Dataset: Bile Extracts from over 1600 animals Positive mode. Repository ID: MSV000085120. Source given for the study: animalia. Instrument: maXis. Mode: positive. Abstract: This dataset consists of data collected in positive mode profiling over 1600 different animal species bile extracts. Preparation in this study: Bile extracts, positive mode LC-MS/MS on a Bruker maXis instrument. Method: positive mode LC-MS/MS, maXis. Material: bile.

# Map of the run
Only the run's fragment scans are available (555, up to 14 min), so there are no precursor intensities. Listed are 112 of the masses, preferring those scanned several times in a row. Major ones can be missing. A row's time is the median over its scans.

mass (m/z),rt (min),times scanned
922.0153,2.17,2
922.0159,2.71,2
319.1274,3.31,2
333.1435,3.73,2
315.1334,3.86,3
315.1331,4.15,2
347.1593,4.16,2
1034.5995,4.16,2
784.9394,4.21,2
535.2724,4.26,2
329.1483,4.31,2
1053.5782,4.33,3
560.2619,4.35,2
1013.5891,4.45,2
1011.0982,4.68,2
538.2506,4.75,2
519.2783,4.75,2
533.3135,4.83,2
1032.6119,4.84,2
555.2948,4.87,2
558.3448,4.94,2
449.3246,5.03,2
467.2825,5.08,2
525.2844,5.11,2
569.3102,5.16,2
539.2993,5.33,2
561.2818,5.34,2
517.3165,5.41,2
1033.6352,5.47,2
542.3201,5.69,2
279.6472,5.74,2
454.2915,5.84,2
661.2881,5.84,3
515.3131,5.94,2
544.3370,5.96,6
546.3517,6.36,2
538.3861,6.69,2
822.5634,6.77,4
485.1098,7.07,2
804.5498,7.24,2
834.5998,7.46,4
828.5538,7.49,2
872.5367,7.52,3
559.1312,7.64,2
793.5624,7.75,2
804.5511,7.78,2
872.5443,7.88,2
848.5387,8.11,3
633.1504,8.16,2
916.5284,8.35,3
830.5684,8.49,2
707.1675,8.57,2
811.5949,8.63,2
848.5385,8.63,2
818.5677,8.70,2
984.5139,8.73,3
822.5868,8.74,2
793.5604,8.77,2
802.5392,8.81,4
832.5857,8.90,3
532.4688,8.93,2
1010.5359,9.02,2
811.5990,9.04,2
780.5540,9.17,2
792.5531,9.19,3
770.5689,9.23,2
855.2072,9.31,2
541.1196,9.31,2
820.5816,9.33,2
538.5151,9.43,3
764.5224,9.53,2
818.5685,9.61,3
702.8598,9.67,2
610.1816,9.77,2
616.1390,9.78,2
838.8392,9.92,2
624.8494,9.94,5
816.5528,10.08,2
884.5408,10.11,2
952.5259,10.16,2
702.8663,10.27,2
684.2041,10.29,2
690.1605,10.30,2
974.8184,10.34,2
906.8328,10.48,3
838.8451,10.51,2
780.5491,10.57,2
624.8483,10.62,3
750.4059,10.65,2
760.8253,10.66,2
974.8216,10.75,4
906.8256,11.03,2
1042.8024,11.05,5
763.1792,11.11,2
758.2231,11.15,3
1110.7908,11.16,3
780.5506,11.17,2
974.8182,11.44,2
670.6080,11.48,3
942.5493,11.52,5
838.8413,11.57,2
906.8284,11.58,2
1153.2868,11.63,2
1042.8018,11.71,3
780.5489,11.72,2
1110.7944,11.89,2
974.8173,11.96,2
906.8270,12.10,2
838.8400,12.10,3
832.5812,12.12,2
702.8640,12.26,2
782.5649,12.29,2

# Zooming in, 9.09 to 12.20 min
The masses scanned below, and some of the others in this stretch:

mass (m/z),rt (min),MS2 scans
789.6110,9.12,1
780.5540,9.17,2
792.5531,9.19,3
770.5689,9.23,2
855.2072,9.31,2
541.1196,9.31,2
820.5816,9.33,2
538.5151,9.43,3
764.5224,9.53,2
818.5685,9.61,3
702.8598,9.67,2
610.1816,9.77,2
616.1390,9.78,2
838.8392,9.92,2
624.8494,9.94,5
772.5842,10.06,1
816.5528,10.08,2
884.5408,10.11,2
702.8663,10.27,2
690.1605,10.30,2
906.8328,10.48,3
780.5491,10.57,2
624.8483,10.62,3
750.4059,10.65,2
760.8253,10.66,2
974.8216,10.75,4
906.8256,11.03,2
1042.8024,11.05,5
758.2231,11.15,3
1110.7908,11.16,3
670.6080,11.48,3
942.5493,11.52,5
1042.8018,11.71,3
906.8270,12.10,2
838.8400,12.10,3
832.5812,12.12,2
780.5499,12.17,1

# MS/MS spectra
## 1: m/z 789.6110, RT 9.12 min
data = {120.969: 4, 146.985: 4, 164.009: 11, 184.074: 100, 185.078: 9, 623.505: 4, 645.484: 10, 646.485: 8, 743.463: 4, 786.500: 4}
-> Tentative composition C43H86N2O8P+.
Peak formulas, by exact mass: 646.485 C35H69NO7P+ (C8H17NO lost) | 645.484 C36H70O7P+ (C7H16N2O lost) | 164.009 C4H7NO4P+ | 120.969 C2H2O4P+

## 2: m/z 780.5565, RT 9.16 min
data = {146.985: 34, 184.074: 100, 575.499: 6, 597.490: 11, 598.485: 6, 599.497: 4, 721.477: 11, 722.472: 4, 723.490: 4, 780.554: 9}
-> Tentative composition C42H80NNaO8P+. Likely class: Glycerophospholipids.
Peak formulas, by exact mass: 780.554 precursor | 722.472 C38H70NNaO8P+ (C4H10 lost) | 721.477 C39H71NaO8P+ (C3H9N lost) | 597.490 C39H65O4+ | 146.985 C4H4O4P+

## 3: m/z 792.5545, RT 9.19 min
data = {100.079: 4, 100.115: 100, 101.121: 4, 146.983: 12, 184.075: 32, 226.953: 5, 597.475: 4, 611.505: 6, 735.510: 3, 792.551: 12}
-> Composition C45H79NO8P+; not identified further. This scan alone may not settle the call. Some main peaks are unassigned, so the spectrum may be mixed.

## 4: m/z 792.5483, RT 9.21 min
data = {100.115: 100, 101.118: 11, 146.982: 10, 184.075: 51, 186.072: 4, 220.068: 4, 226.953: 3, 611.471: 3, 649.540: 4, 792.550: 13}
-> Composition C45H79NO8P+; not identified further. This scan alone may not settle the call. Some main peaks are unassigned, so the spectrum may be mixed.

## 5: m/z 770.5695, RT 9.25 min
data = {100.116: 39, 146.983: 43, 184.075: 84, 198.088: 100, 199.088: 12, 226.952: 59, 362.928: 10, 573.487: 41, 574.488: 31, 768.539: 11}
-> Tentative composition C43H81NO8P+.
Peak formulas, by exact mass: 573.487 C37H65O4+ (C6H16NO4P lost) | 198.088 C6H17NO4P+ | 184.075 C12H10NO+ | 146.983 C4H4O4P+

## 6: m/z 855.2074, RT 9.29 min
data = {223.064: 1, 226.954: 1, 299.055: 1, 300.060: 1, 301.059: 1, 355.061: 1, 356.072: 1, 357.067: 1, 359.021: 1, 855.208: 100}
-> Tentative composition C42H40NaO18+. This scan alone may not settle the call.

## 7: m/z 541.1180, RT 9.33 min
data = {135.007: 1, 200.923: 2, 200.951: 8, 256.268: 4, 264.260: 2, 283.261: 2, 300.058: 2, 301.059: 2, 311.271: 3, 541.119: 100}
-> Reads as siloxane background ion. This scan alone may not settle the call.

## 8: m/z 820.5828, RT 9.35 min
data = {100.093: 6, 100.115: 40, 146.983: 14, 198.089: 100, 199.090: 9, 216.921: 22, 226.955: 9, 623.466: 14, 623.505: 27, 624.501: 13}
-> Tentative composition C47H83NO8P+. This scan alone may not settle the call.
Peak formulas, by exact mass: 198.089 C6H17NO4P+ | 146.983 C4H4O4P+

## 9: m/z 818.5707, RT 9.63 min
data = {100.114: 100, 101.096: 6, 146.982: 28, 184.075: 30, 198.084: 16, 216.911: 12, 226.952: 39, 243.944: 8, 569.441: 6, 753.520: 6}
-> Tentative composition C45H82NNaO8P+. This ion alone may not settle the call. Some main peaks are unassigned, so the spectrum may be mixed.

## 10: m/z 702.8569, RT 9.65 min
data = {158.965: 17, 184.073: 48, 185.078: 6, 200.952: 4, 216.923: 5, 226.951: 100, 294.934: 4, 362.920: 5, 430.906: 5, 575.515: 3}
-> Likely salt cluster ion: C7H14O21P2Na9+. This scan alone may not settle the call.

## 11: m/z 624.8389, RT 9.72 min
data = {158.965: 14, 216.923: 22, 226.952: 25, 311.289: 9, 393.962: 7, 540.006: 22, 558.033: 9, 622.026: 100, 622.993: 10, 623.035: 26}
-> Reads as inorganic or metal-containing ion. This scan alone may not settle the call.

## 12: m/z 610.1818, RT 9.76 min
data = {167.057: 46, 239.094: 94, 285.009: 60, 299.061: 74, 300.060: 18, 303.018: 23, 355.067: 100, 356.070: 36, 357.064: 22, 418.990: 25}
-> Reads as siloxane background ion.

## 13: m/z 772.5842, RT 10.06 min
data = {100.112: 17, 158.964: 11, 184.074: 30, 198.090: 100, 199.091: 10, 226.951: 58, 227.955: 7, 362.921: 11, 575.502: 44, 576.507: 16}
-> Ion C43H83NO8P+, likely [M+H]+ of C43H82NO8P; structure open. Likely class: Glycerophospholipids.
Peak formulas, by exact mass: 575.502 C37H67O4+ (C6H16NO4P lost) | 100.112 C6H14N+

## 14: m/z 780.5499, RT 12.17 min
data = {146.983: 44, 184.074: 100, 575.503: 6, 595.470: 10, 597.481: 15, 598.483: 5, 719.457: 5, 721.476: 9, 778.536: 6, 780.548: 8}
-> Ion C44H79NO8P+, likely [M+H]+ of C44H78NO8P; structure open. Likely class: Glycerophospholipids.
Peak formulas, by exact mass: 780.548 precursor | 721.476 C41H70O8P+ (C3H9N lost) | 575.503 C37H67O4+ | 146.983 C4H4O4P+

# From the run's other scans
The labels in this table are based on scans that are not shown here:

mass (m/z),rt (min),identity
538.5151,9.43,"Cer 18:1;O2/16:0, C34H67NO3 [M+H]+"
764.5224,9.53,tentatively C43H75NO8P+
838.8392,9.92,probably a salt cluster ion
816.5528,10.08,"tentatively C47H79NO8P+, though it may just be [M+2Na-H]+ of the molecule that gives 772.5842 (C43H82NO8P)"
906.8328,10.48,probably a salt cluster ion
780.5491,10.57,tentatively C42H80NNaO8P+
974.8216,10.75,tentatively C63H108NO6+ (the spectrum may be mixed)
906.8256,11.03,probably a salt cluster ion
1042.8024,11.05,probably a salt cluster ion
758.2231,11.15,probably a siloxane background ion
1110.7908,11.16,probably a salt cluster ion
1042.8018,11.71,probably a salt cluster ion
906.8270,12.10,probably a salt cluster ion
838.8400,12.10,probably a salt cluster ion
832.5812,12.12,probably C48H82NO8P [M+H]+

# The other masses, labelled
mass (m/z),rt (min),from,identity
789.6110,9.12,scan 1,tentatively C43H86N2O8P+
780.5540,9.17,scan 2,tentatively C42H80NNaO8P+
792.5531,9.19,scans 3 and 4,probably C45H79NO8P+ (the spectrum may be mixed)
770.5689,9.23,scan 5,tentatively C43H81NO8P+
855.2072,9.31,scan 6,tentatively C42H40NaO18+
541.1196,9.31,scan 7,probably a siloxane background ion
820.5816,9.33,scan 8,tentatively C47H83NO8P+
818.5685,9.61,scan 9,tentatively C45H82NNaO8P+ (the spectrum may be mixed)
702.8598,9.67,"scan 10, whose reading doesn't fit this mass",no label
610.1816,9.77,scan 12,probably a siloxane background ion
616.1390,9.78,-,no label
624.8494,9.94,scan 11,probably an inorganic or metal-containing ion
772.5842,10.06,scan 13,probably C43H82NO8P [M+H]+
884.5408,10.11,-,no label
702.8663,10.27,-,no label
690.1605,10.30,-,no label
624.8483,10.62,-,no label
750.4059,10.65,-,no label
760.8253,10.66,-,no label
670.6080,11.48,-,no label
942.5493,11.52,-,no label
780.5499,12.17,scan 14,probably C44H78NO8P [M+H]+